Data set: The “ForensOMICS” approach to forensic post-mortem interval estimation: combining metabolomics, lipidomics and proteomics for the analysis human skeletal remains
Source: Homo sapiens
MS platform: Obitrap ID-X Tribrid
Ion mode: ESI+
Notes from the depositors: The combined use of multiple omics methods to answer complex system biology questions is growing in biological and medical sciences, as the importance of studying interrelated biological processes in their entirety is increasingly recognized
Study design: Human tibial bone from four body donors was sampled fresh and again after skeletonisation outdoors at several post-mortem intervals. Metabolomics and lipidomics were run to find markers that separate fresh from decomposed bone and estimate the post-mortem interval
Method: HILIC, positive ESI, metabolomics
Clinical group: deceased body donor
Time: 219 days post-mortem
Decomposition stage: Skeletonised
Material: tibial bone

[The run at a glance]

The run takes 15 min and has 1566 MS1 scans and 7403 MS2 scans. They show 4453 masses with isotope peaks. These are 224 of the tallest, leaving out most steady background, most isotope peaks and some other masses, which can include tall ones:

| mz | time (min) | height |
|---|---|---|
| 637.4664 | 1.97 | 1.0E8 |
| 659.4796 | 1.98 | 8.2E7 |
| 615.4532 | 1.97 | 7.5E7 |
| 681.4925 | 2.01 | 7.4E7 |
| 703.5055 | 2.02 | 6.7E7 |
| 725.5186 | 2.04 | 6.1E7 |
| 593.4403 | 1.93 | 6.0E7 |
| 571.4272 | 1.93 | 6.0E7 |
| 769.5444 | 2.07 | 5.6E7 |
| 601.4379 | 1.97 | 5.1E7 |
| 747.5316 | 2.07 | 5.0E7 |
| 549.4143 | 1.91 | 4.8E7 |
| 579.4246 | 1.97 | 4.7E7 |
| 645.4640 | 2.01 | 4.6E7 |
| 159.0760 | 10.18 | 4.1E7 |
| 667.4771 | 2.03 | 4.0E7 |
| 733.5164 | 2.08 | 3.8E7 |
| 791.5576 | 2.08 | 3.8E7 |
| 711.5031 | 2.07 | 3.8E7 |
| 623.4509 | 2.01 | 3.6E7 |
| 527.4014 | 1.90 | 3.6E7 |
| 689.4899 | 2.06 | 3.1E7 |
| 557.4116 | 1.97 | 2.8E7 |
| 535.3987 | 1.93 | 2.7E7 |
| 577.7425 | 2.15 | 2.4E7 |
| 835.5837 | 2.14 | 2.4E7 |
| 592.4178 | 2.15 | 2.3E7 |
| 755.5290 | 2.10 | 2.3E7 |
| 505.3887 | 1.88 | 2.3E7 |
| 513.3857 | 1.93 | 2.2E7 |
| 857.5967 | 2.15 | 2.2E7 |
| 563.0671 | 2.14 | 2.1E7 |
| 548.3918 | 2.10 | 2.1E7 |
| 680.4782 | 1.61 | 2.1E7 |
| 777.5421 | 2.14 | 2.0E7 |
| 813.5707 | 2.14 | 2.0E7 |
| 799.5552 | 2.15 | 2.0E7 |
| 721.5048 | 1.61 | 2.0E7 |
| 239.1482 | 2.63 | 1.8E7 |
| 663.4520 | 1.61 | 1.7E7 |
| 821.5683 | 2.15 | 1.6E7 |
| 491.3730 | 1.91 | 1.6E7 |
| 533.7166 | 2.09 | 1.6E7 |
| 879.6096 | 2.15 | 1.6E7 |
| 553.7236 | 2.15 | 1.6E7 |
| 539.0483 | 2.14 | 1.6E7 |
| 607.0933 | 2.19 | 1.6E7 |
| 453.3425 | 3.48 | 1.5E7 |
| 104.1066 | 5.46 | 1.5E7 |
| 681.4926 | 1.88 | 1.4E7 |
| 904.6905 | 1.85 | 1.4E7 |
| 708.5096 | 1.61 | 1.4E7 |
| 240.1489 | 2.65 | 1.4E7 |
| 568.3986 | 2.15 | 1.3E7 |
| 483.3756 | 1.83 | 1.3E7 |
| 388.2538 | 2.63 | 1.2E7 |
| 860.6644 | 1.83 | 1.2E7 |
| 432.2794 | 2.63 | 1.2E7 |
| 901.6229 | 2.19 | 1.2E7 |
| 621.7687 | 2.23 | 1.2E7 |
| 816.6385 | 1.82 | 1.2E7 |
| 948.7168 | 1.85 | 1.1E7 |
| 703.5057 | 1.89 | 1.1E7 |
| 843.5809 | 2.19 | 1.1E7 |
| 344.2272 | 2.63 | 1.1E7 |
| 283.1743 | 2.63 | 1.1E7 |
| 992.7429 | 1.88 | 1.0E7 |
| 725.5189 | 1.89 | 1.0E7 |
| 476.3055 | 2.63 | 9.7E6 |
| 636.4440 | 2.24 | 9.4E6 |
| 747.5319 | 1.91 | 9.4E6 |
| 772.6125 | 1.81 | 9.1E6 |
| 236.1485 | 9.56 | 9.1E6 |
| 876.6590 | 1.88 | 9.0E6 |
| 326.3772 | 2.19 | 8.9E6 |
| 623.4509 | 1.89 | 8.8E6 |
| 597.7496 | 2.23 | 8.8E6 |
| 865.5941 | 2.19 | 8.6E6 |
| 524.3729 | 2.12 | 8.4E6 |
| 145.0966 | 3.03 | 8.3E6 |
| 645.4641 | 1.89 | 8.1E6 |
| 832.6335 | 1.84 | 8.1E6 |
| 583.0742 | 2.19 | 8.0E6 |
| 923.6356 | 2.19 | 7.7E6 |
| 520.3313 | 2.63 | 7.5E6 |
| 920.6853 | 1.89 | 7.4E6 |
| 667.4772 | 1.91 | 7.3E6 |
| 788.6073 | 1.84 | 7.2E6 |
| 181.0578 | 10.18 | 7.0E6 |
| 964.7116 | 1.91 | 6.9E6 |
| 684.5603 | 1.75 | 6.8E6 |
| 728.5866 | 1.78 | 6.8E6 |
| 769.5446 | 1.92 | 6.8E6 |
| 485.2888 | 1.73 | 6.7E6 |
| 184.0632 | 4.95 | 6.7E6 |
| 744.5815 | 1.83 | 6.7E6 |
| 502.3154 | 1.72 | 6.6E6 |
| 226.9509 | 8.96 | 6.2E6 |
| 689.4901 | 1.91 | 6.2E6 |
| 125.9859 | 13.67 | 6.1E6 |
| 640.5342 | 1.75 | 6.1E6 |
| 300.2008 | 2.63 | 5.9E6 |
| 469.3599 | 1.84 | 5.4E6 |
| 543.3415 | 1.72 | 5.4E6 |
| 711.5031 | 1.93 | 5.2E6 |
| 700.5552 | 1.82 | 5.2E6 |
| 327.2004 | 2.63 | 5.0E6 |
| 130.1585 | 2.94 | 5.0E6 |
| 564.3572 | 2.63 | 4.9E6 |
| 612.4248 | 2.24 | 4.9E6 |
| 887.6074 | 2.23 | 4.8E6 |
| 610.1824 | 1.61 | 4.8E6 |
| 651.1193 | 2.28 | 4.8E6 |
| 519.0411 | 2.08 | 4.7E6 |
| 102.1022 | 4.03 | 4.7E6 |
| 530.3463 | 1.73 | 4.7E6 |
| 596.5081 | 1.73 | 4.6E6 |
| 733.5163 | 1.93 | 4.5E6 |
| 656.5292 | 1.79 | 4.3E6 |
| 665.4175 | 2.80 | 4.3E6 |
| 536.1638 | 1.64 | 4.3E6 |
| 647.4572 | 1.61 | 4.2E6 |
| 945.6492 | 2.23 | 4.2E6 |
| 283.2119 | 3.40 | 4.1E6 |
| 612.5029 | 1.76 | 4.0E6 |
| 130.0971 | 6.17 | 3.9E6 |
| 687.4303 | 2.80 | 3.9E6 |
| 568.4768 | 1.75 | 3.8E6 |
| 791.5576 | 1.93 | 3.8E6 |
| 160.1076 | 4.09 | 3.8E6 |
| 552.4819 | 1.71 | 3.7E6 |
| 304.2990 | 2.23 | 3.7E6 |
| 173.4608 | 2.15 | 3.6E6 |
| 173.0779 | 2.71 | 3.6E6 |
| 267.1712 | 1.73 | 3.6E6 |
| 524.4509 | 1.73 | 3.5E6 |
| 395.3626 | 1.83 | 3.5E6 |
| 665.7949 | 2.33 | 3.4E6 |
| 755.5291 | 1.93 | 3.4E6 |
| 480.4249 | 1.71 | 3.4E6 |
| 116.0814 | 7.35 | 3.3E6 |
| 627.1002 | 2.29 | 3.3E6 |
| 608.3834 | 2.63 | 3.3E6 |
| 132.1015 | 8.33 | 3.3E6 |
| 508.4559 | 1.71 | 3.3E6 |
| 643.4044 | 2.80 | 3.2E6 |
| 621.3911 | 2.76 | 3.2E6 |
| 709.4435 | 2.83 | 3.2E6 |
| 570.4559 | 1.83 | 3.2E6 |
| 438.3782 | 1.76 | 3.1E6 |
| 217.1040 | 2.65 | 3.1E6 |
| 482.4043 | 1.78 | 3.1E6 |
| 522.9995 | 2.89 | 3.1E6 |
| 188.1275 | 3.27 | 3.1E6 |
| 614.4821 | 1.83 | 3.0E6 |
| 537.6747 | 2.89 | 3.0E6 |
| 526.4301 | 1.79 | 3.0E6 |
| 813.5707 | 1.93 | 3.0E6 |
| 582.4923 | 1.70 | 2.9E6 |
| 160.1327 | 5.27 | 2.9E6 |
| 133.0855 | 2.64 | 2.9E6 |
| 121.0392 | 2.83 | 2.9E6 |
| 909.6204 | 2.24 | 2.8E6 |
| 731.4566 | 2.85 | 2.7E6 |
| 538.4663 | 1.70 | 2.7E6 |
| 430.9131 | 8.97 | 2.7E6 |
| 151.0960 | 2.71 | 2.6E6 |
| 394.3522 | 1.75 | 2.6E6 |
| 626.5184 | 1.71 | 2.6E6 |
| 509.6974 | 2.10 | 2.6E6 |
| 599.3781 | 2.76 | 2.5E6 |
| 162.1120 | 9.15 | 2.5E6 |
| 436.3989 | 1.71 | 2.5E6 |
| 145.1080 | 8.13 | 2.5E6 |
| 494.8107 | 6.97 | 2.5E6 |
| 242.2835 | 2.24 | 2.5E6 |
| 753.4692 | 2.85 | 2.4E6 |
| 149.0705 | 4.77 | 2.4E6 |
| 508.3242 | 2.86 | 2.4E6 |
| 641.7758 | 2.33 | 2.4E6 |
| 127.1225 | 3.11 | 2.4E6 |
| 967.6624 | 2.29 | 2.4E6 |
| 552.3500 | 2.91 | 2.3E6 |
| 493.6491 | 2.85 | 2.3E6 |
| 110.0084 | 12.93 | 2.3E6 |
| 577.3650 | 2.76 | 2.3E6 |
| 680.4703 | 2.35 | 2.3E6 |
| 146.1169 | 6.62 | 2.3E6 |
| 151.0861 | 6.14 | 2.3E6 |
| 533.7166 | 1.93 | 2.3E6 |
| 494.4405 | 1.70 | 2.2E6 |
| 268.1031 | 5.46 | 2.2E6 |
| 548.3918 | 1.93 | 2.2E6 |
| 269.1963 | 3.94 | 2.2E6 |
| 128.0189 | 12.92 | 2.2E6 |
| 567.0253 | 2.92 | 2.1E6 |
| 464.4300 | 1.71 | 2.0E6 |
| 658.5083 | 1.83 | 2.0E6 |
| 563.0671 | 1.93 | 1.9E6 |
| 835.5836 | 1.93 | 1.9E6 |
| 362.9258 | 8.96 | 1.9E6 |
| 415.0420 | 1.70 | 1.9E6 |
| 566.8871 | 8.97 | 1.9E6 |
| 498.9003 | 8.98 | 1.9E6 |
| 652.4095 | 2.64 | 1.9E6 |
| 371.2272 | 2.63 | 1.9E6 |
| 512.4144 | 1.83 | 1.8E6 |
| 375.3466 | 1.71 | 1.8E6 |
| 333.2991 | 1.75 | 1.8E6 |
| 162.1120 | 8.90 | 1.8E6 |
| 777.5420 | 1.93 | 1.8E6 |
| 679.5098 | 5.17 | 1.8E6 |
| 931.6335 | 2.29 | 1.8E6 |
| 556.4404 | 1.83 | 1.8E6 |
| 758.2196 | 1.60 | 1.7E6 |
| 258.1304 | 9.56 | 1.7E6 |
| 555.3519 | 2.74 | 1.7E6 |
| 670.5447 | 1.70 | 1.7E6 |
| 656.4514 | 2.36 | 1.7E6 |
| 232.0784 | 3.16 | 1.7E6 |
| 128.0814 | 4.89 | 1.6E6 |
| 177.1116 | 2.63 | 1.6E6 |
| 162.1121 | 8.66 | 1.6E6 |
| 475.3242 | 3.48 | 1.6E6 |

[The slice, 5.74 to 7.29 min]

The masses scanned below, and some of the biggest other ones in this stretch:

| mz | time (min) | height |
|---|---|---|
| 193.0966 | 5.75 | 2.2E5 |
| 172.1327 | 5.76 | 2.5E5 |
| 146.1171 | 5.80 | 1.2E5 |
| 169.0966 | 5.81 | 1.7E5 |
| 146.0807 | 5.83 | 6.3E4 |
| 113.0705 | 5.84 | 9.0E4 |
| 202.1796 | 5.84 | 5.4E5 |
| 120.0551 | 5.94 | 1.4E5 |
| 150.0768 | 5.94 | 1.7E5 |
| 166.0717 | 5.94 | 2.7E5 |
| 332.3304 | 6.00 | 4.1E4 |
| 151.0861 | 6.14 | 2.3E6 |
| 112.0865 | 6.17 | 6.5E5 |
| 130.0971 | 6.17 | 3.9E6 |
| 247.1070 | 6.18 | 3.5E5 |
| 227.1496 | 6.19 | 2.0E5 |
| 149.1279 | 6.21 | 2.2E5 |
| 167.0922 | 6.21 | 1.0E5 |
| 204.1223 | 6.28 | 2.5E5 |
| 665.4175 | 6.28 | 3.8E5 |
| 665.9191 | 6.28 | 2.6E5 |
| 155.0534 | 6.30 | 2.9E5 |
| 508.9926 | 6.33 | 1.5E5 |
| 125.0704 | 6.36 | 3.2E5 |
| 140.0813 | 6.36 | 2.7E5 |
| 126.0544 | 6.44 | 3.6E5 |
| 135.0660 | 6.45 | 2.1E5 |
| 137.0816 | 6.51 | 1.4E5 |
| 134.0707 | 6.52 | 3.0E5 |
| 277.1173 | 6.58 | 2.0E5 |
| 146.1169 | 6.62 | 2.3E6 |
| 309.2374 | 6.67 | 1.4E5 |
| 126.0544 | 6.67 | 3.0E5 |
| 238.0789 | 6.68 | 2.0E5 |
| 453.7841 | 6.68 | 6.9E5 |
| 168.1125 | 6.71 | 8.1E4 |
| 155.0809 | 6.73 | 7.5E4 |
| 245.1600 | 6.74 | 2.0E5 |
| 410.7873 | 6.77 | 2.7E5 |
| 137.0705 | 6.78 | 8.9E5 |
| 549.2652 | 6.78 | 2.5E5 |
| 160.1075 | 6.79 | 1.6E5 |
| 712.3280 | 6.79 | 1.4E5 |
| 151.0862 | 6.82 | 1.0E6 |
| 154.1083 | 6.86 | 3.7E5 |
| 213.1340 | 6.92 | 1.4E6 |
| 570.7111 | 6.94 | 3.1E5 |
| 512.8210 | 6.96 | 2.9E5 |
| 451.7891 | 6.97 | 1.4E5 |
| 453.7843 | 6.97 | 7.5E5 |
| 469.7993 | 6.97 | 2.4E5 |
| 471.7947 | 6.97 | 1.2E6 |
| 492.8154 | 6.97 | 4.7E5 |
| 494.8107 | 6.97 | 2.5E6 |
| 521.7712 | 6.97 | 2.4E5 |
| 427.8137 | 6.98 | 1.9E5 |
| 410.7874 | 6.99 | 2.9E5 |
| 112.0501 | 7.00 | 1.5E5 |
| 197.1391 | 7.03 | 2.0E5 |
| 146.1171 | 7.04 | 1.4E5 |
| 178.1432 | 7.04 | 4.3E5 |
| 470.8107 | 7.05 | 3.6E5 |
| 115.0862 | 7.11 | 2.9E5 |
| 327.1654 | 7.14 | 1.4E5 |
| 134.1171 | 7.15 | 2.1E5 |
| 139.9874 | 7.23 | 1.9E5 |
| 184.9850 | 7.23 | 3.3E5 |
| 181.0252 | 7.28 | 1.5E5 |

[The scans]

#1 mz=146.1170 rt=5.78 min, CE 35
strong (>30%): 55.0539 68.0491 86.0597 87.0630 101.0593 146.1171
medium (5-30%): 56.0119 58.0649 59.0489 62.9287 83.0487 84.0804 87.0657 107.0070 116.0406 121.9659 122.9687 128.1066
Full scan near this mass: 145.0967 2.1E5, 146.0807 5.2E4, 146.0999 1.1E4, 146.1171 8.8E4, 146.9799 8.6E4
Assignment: Ion formula C7H16NO2+; adduct and structure open.
Peak assignments: m/z 55.0539 C4H7+ (C3H9NO2 lost); m/z 56.0119 C2H2NO+; m/z 58.0649 C3H8N+ (C4H8O2 lost); m/z 59.0489 C3H7O+ (C4H9NO lost); m/z 68.0491 C4H6N+; m/z 83.0487 C5H7O+; m/z 84.0804 C5H10N+ (C2H6O2 lost); m/z 86.0597 C4H8NO+ (C3H8O lost); m/z 101.0593 C5H9O2+ (C2H7N lost); m/z 128.1066 C7H14NO+ (H2O lost); m/z 146.1171 C7H16NO2+ precursor

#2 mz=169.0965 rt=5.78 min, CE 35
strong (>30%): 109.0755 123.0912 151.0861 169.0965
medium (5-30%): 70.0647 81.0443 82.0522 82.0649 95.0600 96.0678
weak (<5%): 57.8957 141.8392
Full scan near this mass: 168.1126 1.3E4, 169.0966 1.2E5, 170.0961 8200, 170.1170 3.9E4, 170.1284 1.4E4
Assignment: Likely formula C8H12N2O2 ([M+H]+, ion C8H13N2O2+).
Possible structures for C8H12N2O2 [M+H]+ (probability): 4-(1-methylimidazol-4-yl)butanoic acid, Cn1cnc(CCCC(=O)O)c1, p=0.17; 4-(1-methylimidazol-2-yl)butanoic acid, Cn1ccnc1CCCC(=O)O, p=0.09; none of these, p=0.74
Peak assignments: m/z 70.0647 C4H8N+ (C4H5NO2 lost); m/z 81.0443 C4H5N2+ (C4H8O2 lost); m/z 82.0649 C5H8N+ (C3H5NO2 lost); m/z 95.0600 C5H7N2+ (C3H6O2 lost); m/z 109.0755 C6H9N2+ (C2H4O2 lost); m/z 123.0912 C7H11N2+ (CH2O2 lost); m/z 151.0861 C8H11N2O+ (H2O lost); m/z 169.0965 C8H13N2O2+ precursor

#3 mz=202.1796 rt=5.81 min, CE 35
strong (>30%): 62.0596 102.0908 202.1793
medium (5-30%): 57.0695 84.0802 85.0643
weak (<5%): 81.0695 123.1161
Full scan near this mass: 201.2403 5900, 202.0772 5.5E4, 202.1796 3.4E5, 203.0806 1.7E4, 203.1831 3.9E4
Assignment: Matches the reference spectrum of 4-Hydroxy-1-(2-hydroxyethyl)-2,2,6,6-tetramethylpiperidine. Formula C11H23NO2, ion [M+H]+, structure CC1(C)CC(O)CC(C)(C)N1CCO.
Peak assignments: m/z 57.0695 C4H9+; m/z 62.0596 C2H8NO+; m/z 81.0695 C6H9+; m/z 84.0802 C5H10N+ tetrahydropyridinium (piperidine type); m/z 85.0643 C5H9O+; m/z 102.0908 C5H12NO+; m/z 123.1161 C9H15+; m/z 202.1793 C11H24NO2+ precursor

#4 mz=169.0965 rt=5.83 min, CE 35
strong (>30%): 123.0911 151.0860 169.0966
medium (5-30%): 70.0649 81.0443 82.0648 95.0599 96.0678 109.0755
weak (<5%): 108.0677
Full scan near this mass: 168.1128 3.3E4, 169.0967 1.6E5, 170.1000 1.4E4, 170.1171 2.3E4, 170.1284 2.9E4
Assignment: Likely formula C8H12N2O2 ([M+H]+, ion C8H13N2O2+).
Possible structures for C8H12N2O2 [M+H]+ (probability): 4-(1-methylimidazol-4-yl)butanoic acid, Cn1cnc(CCCC(=O)O)c1, p=0.17; 4-(1-methylimidazol-2-yl)butanoic acid, Cn1ccnc1CCCC(=O)O, p=0.09; none of these, p=0.74
Peak assignments: m/z 70.0649 C4H8N+ (C4H5NO2 lost); m/z 81.0443 C4H5N2+ (C4H8O2 lost); m/z 82.0648 C5H8N+ (C3H5NO2 lost); m/z 95.0599 C5H7N2+ (C3H6O2 lost); m/z 109.0755 C6H9N2+ (C2H4O2 lost); m/z 123.0911 C7H11N2+ (CH2O2 lost); m/z 151.0860 C8H11N2O+ (H2O lost); m/z 169.0966 C8H13N2O2+ precursor

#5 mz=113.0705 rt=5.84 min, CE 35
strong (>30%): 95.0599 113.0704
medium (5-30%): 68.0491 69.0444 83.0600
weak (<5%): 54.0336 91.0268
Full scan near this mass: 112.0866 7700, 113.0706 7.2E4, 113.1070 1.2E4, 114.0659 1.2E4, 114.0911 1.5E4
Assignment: Likely formula C5H8N2O ([M+H]+, ion C5H9N2O+).
Peak assignments: m/z 54.0336 C3H4N+ (C2H5NO lost); m/z 68.0491 C4H6N+ (CH3NO lost); m/z 69.0444 C3H5N2+ (C2H4O lost); m/z 83.0600 C4H7N2+ (CH2O lost); m/z 95.0599 C5H7N2+ (H2O lost); m/z 113.0704 C5H9N2O+ precursor

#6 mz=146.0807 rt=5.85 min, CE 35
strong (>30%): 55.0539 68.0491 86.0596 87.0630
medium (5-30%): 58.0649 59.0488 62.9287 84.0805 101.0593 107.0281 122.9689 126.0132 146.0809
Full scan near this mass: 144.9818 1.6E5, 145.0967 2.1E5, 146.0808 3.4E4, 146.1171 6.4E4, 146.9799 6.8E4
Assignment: Likely formula C6H11NO3 ([M+H]+, ion C6H12NO3+).
Possible structures for C6H11NO3 [M+H]+ (probability): COC(=O)C1CC(O)CN1, p=0.43; none of these, p=0.57
Peak assignments: m/z 55.0539 C4H7+ (C2H5NO3 lost); m/z 58.0649 C3H8N+ (C3H4O3 lost); m/z 59.0488 C3H7O+ (C3H5NO2 lost); m/z 68.0491 C4H6N+ (C2H6O3 lost); m/z 84.0805 C5H10N+ (CH2O3 lost); m/z 86.0596 C4H8NO+ (C2H4O2 lost); m/z 101.0593 C5H9O2+ (CH3NO lost); m/z 146.0809 C6H12NO3+ precursor

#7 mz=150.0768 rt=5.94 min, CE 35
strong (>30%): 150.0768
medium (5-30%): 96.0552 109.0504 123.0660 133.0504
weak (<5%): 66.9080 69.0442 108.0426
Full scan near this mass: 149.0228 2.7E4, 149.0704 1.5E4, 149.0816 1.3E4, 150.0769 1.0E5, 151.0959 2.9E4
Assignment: Ion formula C6H8N5+; adduct and structure open.
Peak assignments: m/z 69.0442 C3H5N2+ (C3H3N3 lost); m/z 96.0552 C4H6N3+ (C2H2N2 lost); m/z 108.0426 C4H4N4+•; m/z 109.0504 C4H5N4+ (C2H3N lost); m/z 123.0660 C5H7N4+ (HCN lost); m/z 133.0504 C6H5N4+ (NH3 lost); m/z 150.0768 C6H8N5+ precursor

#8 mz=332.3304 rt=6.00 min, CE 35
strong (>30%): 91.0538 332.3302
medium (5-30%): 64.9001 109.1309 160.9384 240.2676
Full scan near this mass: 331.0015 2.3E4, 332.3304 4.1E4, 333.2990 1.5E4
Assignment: Tentatively Benzyl-dimethyl-tetradecylammonium, CCCCCCCCCCCCCC[N+](C)(C)Cc1ccccc1 or a related isomer (C23H42N, [M]+). Class: Benzene and substituted derivatives.
Peak assignments: m/z 91.0538 C7H7+; m/z 240.2676 C16H34N+ (C7H8 lost); m/z 332.3302 C23H42N+ precursor

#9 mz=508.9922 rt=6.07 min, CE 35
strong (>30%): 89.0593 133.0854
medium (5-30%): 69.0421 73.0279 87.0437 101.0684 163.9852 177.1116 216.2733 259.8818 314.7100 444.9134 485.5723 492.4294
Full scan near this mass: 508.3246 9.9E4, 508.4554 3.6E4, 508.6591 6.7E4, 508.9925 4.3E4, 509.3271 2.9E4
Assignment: No formula scored well. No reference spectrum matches. The spectrum may be mixed.

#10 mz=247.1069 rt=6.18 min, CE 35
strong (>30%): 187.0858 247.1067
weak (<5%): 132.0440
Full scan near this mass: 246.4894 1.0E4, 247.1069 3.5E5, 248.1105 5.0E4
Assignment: Ion formula C13H15N2O3+; adduct and structure open.
Peak assignments: m/z 132.0440 C8H6NO+; m/z 187.0858 C11H11N2O+ (C2H4O2 lost); m/z 247.1067 C13H15N2O3+ precursor

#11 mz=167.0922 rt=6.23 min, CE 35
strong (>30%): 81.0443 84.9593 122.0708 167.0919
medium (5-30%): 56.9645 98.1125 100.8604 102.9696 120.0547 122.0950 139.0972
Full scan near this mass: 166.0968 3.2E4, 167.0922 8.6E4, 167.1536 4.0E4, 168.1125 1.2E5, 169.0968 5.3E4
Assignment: Tentatively 4-amino-5-formamidomethyl-2-methylpyrimidine, Cc1ncc(CNC=O)c(N)n1 (C7H10N4O, [M+H]+).
Possible structures for C7H10N4O [M+H]+ (probability): 4-amino-5-formamidomethyl-2-methylpyrimidine, Cc1ncc(CNC=O)c(N)n1, p=0.62; none of these, p=0.38
Peak assignments: m/z 81.0443 C4H5N2+ (C3H6N2O lost); m/z 120.0547 C6H6N3+ (CH5NO lost); m/z 122.0708 C6H8N3+ (CH3NO lost); m/z 139.0972 C6H11N4+ (CO lost); m/z 167.0919 C7H11N4O+ precursor

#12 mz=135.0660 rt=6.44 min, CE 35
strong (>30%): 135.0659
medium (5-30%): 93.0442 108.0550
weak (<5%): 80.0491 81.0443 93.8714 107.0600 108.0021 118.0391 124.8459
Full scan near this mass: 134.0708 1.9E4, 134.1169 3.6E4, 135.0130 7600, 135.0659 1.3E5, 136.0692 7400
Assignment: Likely formula C6H6N4 ([M+H]+, ion C6H7N4+).
Peak assignments: m/z 80.0491 C5H6N+ (CHN3 lost); m/z 81.0443 C4H5N2+ (C2H2N2 lost); m/z 93.0442 C5H5N2+ (CH2N2 lost); m/z 108.0550 C5H6N3+ (HCN lost); m/z 118.0391 C6H4N3+ (NH3 lost); m/z 135.0659 C6H7N4+ precursor

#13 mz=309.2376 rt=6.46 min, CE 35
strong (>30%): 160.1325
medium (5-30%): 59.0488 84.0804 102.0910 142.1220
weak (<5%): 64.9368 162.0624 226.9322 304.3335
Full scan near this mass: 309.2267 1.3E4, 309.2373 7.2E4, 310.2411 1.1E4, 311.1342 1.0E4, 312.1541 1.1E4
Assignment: Likely formula C14H32N2O5 ([M+H]+, ion C14H33N2O5+).
Possible structures for C14H32N2O5 [M+H]+ (probability): CC(O)CN(CC[N+]([O-])(CC(C)O)CC(C)O)CC(C)O (in silico), p=0.12; CC(O)CN(CCN(CC(C)O)CC(O)CO)CC(C)O (in silico), p=0.06; none of these, p=0.82
Peak assignments: m/z 59.0488 C3H7O+; m/z 84.0804 C5H10N+; m/z 102.0910 C5H12NO+; m/z 142.1220 C8H16NO+; m/z 160.1325 C8H18NO2+

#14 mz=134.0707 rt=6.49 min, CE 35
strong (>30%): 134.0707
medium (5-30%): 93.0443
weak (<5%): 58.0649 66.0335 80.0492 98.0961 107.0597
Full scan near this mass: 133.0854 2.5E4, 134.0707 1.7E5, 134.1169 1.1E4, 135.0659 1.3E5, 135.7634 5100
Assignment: Ion formula C7H8N3+; adduct and structure open.
Peak assignments: m/z 66.0335 C4H4N+ (C3H4N2 lost); m/z 80.0492 C5H6N+ (C2H2N2 lost); m/z 93.0443 C5H5N2+ (C2H3N lost); m/z 107.0597 C6H7N2+ (HCN lost); m/z 134.0707 C7H8N3+ precursor

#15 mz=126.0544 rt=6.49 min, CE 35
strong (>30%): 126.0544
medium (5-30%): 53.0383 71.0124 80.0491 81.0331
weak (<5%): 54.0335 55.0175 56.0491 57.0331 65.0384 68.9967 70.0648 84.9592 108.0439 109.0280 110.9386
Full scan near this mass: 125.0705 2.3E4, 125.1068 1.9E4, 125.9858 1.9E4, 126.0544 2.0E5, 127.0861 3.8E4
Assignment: Likely formula C6H7NO2 ([M+H]+, ion C6H8NO2+).
Possible structures for C6H7NO2 [M+H]+ (probability): 2-methyl-4H-1,4-oxazepin-5-one, CC1=CNC(=O)C=CO1, p=0.06; Cc1occc(=O)c1N (in silico), p=0.04; Cc1c(N)occc1=O (in silico), p=0.03; none of these, p=0.87
Peak assignments: m/z 53.0383 C4H5+ (C2H3NO2 lost); m/z 54.0335 C3H4N+ (C3H4O2 lost); m/z 55.0175 C3H3O+ (C3H5NO lost); m/z 56.0491 C3H6N+ (C3H2O2 lost); m/z 57.0331 C3H5O+ (C3H3NO lost); m/z 65.0384 C5H5+ (CH3NO2 lost); m/z 68.9967 C3HO2+ (C3H7N lost); m/z 70.0648 C4H8N+ (C2O2 lost); m/z 71.0124 C3H3O2+ (C3H5N lost); m/z 80.0491 C5H6N+ (CH2O2 lost); m/z 81.0331 C5H5O+ (CH3NO lost); m/z 108.0439 C6H6NO+ (H2O lost); m/z 109.0280 C6H5O2+ (NH3 lost); m/z 126.0544 C6H8NO2+ precursor

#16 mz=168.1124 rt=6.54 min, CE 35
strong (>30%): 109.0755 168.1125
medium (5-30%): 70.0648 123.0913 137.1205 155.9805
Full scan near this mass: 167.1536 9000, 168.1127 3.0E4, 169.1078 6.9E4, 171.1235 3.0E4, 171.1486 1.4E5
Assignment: Likely formula C8H13N3O ([M+H]+, ion C8H14N3O+).
Peak assignments: m/z 70.0648 C4H8N+ (C4H6N2O lost); m/z 109.0755 C6H9N2+ (C2H5NO lost); m/z 123.0913 C7H11N2+ (CH3NO lost); m/z 168.1125 C8H14N3O+ precursor

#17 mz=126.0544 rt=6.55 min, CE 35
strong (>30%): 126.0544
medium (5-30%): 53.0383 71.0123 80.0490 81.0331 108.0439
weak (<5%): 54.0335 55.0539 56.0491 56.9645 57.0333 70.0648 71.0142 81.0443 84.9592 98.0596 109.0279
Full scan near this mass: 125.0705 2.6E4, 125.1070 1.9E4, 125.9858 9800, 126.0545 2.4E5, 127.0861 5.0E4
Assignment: Likely formula C6H7NO2 ([M+H]+, ion C6H8NO2+).
Possible structures for C6H7NO2 [M+H]+ (probability): 7-methyl-4H-1,4-oxazepin-5-one, CC1=CC(=O)NC=CO1, p=0.09; 2-methyl-4H-1,4-oxazepin-5-one, CC1=CNC(=O)C=CO1, p=0.06; Cc1occc(=O)c1N (in silico), p=0.04; 2-methyl-1,4-oxazepin-6-ol, CC1=CN=CC(O)=CO1, p=0.03; Cc1c(N)occc1=O (in silico), p=0.03; none of these, p=0.75
Peak assignments: m/z 53.0383 C4H5+ (C2H3NO2 lost); m/z 54.0335 C3H4N+ (C3H4O2 lost); m/z 55.0539 C4H7+ (C2HNO2 lost); m/z 56.0491 C3H6N+ (C3H2O2 lost); m/z 57.0333 C3H5O+ (C3H3NO lost); m/z 70.0648 C4H8N+ (C2O2 lost); m/z 71.0123 C3H3O2+ (C3H5N lost); m/z 80.0490 C5H6N+ (CH2O2 lost); m/z 81.0331 C5H5O+ (CH3NO lost); m/z 98.0596 C5H8NO+ (CO lost); m/z 108.0439 C6H6NO+ (H2O lost); m/z 109.0279 C6H5O2+ (NH3 lost); m/z 126.0544 C6H8NO2+ precursor

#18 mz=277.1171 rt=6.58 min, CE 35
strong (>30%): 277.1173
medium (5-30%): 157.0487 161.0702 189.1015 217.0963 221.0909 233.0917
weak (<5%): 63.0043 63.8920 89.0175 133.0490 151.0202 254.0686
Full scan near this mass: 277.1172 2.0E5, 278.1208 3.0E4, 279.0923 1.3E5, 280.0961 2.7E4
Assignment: Mass differences fit C2H4O2 to 217.0963. Candidate ion formulas, none certain: C14H17N2O4+, score 0.89. The first would be C14H16N2O4 as [M+H]+. Assuming C14H17N2O4+: assigned product ions: 233.0917 C12H13N2O3+, 221.0909 C11H13N2O3+, 217.0963 C12H13N2O2+, 189.1015 C11H13N2O+, 161.0702 C9H9N2O+, 157.0487 C7H9O4+, 133.0490 C5H9O4+. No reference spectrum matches.

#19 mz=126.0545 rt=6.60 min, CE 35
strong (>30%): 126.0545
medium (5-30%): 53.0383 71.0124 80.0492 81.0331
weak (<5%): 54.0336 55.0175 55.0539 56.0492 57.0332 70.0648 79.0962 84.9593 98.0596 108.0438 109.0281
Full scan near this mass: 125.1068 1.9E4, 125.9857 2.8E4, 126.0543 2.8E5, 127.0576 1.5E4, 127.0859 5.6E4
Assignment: Likely formula C6H7NO2 ([M+H]+, ion C6H8NO2+).
Possible structures for C6H7NO2 [M+H]+ (probability): 2-methyl-4H-1,4-oxazepin-5-one, CC1=CNC(=O)C=CO1, p=0.06; Cc1occc(=O)c1N (in silico), p=0.04; Cc1c(N)occc1=O (in silico), p=0.03; none of these, p=0.87
Peak assignments: m/z 53.0383 C4H5+ (C2H3NO2 lost); m/z 54.0336 C3H4N+ (C3H4O2 lost); m/z 55.0175 C3H3O+ (C3H5NO lost); m/z 55.0539 C4H7+ (C2HNO2 lost); m/z 56.0492 C3H6N+ (C3H2O2 lost); m/z 57.0332 C3H5O+ (C3H3NO lost); m/z 70.0648 C4H8N+ (C2O2 lost); m/z 71.0124 C3H3O2+ (C3H5N lost); m/z 80.0492 C5H6N+ (CH2O2 lost); m/z 81.0331 C5H5O+ (CH3NO lost); m/z 98.0596 C5H8NO+ (CO lost); m/z 108.0438 C6H6NO+ (H2O lost); m/z 109.0281 C6H5O2+ (NH3 lost); m/z 126.0545 C6H8NO2+ precursor

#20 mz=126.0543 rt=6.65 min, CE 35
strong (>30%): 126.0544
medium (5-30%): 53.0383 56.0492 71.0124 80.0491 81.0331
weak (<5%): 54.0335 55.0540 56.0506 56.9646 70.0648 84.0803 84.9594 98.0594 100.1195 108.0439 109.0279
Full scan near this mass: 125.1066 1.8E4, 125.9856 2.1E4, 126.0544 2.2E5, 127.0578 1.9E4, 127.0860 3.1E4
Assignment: Likely formula C6H7NO2 ([M+H]+, ion C6H8NO2+).
Possible structures for C6H7NO2 [M+H]+ (probability): 2-methyl-4H-1,4-oxazepin-5-one, CC1=CNC(=O)C=CO1, p=0.06; Cc1occc(=O)c1N (in silico), p=0.04; Cc1c(N)occc1=O (in silico), p=0.03; none of these, p=0.87
Peak assignments: m/z 53.0383 C4H5+ (C2H3NO2 lost); m/z 54.0335 C3H4N+ (C3H4O2 lost); m/z 55.0540 C4H7+ (C2HNO2 lost); m/z 56.0492 C3H6N+ (C3H2O2 lost); m/z 70.0648 C4H8N+ (C2O2 lost); m/z 71.0124 C3H3O2+ (C3H5N lost); m/z 80.0491 C5H6N+ (CH2O2 lost); m/z 81.0331 C5H5O+ (CH3NO lost); m/z 98.0594 C5H8NO+ (CO lost); m/z 108.0439 C6H6NO+ (H2O lost); m/z 109.0279 C6H5O2+ (NH3 lost); m/z 126.0544 C6H8NO2+ precursor

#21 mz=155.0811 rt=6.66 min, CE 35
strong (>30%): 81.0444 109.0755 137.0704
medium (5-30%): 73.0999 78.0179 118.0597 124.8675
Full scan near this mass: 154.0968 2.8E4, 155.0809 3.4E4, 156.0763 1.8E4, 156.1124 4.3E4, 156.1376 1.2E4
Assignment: Likely formula C7H10N2O2 ([M+H]+, ion C7H11N2O2+).
Peak assignments: m/z 81.0444 C4H5N2+ (C3H6O2 lost); m/z 109.0755 C6H9N2+ (CH2O2 lost); m/z 137.0704 C7H9N2O+ (H2O lost)

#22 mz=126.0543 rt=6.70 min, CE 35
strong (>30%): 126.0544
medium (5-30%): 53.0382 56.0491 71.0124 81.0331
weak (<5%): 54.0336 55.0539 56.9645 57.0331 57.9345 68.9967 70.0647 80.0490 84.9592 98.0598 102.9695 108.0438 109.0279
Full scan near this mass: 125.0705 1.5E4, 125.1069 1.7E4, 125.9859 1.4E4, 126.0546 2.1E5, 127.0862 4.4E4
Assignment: Likely formula C6H7NO2 ([M+H]+, ion C6H8NO2+).
Possible structures for C6H7NO2 [M+H]+ (probability): 2-methyl-4H-1,4-oxazepin-5-one, CC1=CNC(=O)C=CO1, p=0.06; Cc1occc(=O)c1N (in silico), p=0.04; Cc1c(N)occc1=O (in silico), p=0.03; none of these, p=0.87
Peak assignments: m/z 53.0382 C4H5+ (C2H3NO2 lost); m/z 54.0336 C3H4N+ (C3H4O2 lost); m/z 55.0539 C4H7+ (C2HNO2 lost); m/z 56.0491 C3H6N+ (C3H2O2 lost); m/z 57.0331 C3H5O+ (C3H3NO lost); m/z 68.9967 C3HO2+ (C3H7N lost); m/z 70.0647 C4H8N+ (C2O2 lost); m/z 71.0124 C3H3O2+ (C3H5N lost); m/z 80.0490 C5H6N+ (CH2O2 lost); m/z 81.0331 C5H5O+ (CH3NO lost); m/z 98.0598 C5H8NO+ (CO lost); m/z 108.0438 C6H6NO+ (H2O lost); m/z 109.0279 C6H5O2+ (NH3 lost); m/z 126.0544 C6H8NO2+ precursor

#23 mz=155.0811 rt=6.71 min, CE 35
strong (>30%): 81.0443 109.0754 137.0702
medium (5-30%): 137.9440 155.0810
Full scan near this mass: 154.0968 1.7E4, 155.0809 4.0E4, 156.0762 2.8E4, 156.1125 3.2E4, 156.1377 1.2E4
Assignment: Likely formula C7H10N2O2 ([M+H]+, ion C7H11N2O2+).
Peak assignments: m/z 81.0443 C4H5N2+ (C3H6O2 lost); m/z 109.0754 C6H9N2+ (CH2O2 lost); m/z 137.0702 C7H9N2O+ (H2O lost); m/z 155.0810 C7H11N2O2+ precursor

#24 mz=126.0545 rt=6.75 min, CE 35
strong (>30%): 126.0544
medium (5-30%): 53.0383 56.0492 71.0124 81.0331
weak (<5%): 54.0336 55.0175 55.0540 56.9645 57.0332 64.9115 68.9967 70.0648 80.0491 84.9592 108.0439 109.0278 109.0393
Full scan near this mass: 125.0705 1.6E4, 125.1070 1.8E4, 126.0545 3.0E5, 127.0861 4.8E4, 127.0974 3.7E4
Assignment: Likely formula C6H7NO2 ([M+H]+, ion C6H8NO2+).
Possible structures for C6H7NO2 [M+H]+ (probability): 2-methyl-4H-1,4-oxazepin-5-one, CC1=CNC(=O)C=CO1, p=0.06; Cc1occc(=O)c1N (in silico), p=0.04; Cc1c(N)occc1=O (in silico), p=0.03; none of these, p=0.87
Peak assignments: m/z 53.0383 C4H5+ (C2H3NO2 lost); m/z 54.0336 C3H4N+ (C3H4O2 lost); m/z 55.0175 C3H3O+ (C3H5NO lost); m/z 55.0540 C4H7+ (C2HNO2 lost); m/z 56.0492 C3H6N+ (C3H2O2 lost); m/z 57.0332 C3H5O+ (C3H3NO lost); m/z 68.9967 C3HO2+ (C3H7N lost); m/z 70.0648 C4H8N+ (C2O2 lost); m/z 71.0124 C3H3O2+ (C3H5N lost); m/z 80.0491 C5H6N+ (CH2O2 lost); m/z 81.0331 C5H5O+ (CH3NO lost); m/z 108.0439 C6H6NO+ (H2O lost); m/z 109.0278 C6H5O2+ (NH3 lost); m/z 126.0544 C6H8NO2+ precursor

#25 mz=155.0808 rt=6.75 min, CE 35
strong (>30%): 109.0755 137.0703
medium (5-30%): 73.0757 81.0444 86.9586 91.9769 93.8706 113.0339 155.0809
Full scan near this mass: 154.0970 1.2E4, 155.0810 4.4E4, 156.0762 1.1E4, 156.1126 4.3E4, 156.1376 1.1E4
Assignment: Tentatively 3-(1H-imidazol-4-yl)-2-methylpropanoic acid, CC(Cc1c[nH]cn1)C(=O)O (C7H10N2O2, [M+H]+). Class: Azoles.
Possible structures for C7H10N2O2 [M+H]+ (probability): 3-(1H-imidazol-4-yl)-2-methylpropanoic acid, CC(Cc1c[nH]cn1)C(=O)O, p=0.61; 4-(1H-imidazol-5-yl)butanoic acid, O=C(O)CCCc1cnc[nH]1, p=0.06; none of these, p=0.33
Peak assignments: m/z 73.0757 C3H9N2+ (C4H2O2 lost); m/z 81.0444 C4H5N2+ (C3H6O2 lost); m/z 109.0755 C6H9N2+ (CH2O2 lost); m/z 113.0339 C4H5N2O2+ (C3H6 lost); m/z 137.0703 C7H9N2O+ (H2O lost); m/z 155.0809 C7H11N2O2+ precursor

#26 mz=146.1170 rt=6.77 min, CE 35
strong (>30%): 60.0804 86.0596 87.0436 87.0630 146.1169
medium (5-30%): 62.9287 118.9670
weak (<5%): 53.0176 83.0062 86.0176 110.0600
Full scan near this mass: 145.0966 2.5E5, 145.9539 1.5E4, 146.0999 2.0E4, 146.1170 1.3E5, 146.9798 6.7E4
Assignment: Ion formula C7H16NO2+; adduct and structure open.
Peak assignments: m/z 60.0804 C3H10N+ (C4H6O2 lost); m/z 86.0596 C4H8NO+ (C3H8O lost); m/z 87.0436 C4H7O2+ (C3H9N lost); m/z 146.1169 C7H16NO2+ precursor

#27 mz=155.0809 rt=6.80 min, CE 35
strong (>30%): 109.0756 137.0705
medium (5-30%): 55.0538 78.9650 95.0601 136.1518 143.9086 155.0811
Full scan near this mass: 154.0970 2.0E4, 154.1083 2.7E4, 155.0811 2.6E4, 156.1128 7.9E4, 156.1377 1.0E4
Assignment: Likely formula C7H10N2O2 ([M+H]+, ion C7H11N2O2+).
Peak assignments: m/z 55.0538 C4H7+; m/z 95.0601 C5H7N2+ (C2H4O2 lost); m/z 109.0756 C6H9N2+ (CH2O2 lost); m/z 137.0705 C7H9N2O+ (H2O lost); m/z 155.0811 C7H11N2O2+ precursor

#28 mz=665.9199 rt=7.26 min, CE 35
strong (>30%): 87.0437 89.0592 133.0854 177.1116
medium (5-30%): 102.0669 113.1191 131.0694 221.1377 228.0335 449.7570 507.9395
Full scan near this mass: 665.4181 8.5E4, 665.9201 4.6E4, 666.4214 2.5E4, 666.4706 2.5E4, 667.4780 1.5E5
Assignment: No formula scored well. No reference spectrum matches. The spectrum may be mixed.

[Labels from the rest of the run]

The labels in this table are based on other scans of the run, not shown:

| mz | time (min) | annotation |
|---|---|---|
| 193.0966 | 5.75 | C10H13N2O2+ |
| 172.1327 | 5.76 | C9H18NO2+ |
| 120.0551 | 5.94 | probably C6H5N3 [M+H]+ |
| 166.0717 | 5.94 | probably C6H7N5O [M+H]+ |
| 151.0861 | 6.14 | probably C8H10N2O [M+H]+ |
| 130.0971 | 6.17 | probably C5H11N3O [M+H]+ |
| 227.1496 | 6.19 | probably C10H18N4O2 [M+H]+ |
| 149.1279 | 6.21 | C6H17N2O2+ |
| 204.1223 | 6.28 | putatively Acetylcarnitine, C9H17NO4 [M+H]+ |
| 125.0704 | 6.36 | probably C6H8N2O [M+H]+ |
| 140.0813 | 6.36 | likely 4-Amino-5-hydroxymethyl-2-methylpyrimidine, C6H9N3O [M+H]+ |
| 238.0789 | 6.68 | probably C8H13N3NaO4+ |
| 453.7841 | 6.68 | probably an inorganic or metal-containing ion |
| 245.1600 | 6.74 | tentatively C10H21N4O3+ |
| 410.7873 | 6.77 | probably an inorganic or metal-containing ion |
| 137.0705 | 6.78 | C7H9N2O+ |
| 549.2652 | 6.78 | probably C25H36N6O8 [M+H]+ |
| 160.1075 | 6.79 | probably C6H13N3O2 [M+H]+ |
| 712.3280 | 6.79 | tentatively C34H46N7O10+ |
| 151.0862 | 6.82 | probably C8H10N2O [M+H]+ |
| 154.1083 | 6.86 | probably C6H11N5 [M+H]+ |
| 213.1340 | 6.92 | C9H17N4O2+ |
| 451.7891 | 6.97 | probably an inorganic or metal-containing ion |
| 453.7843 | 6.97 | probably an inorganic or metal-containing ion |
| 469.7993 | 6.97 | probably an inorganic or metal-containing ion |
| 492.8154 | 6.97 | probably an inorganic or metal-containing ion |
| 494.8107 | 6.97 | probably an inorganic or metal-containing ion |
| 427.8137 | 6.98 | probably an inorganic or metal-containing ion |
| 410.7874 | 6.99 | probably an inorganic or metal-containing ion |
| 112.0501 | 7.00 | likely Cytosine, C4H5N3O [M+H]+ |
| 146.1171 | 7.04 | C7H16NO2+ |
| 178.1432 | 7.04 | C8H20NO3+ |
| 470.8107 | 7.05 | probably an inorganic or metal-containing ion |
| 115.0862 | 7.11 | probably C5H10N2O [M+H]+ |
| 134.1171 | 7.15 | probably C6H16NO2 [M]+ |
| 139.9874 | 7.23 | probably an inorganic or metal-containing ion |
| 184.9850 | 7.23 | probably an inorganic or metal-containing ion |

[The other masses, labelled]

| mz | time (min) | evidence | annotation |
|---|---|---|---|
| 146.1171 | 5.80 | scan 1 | C7H16NO2+ |
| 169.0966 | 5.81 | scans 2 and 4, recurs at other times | probably C8H12N2O2 [M+H]+ (perhaps background, or a peak's tail) |
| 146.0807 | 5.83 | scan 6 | probably C6H11NO3 [M+H]+ |
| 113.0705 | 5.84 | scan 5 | probably C5H8N2O [M+H]+ |
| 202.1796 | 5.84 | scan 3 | putatively 4-Hydroxy-1-(2-hydroxyethyl)-2,2,6,6-tetramethylpiperidine, C11H23NO2 [M+H]+, usually a lab contaminant |
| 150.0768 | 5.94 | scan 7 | C6H8N5+ |
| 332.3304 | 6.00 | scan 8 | tentatively Benzyl-dimethyl-tetradecylammonium or an isomer, C23H42N [M]+, usually a lab contaminant |
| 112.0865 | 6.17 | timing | probably [M+H-H2O]+ of the molecule that gives 130.0971 (C5H11N3O) |
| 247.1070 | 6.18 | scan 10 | C13H15N2O3+ |
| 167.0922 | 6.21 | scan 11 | tentatively 4-amino-5-formamidomethyl-2-methylpyrimidine, C7H10N4O [M+H]+ |
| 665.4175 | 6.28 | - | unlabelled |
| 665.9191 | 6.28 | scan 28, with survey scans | probably an isotope peak of 665.4175 |
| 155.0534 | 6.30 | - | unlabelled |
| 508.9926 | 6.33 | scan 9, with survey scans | probably an isotope peak of 508.3242 |
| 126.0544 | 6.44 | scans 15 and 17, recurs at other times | probably C6H7NO2 [M+H]+ (perhaps background, or a peak's tail) |
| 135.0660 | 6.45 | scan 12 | probably C6H6N4 [M+H]+ |
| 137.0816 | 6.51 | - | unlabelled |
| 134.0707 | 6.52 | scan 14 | C7H8N3+ |
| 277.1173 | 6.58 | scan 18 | unlabelled |
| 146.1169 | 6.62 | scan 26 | C7H16NO2+ |
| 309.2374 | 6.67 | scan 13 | probably C14H32N2O5 [M+H]+ |
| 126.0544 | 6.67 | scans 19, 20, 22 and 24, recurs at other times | probably C6H7NO2 [M+H]+ (perhaps background, or a peak's tail) |
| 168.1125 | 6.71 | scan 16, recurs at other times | probably C8H13N3O [M+H]+ (perhaps background, or a peak's tail) |
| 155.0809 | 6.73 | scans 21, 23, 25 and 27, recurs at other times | tentatively 3-(1H-imidazol-4-yl)-2-methylpropanoic acid, C7H10N2O2 [M+H]+ (perhaps background, or a peak's tail) |
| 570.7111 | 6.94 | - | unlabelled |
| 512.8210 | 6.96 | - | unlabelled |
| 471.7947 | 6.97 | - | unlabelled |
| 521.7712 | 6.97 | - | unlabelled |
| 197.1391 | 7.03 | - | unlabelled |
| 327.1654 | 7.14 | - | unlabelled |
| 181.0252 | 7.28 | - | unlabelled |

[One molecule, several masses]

- At 6.17 min, 2 masses probably come from one molecule, C5H11N3O: 130.0971 [M+H]+ and 112.0865 [M+H-H2O]+.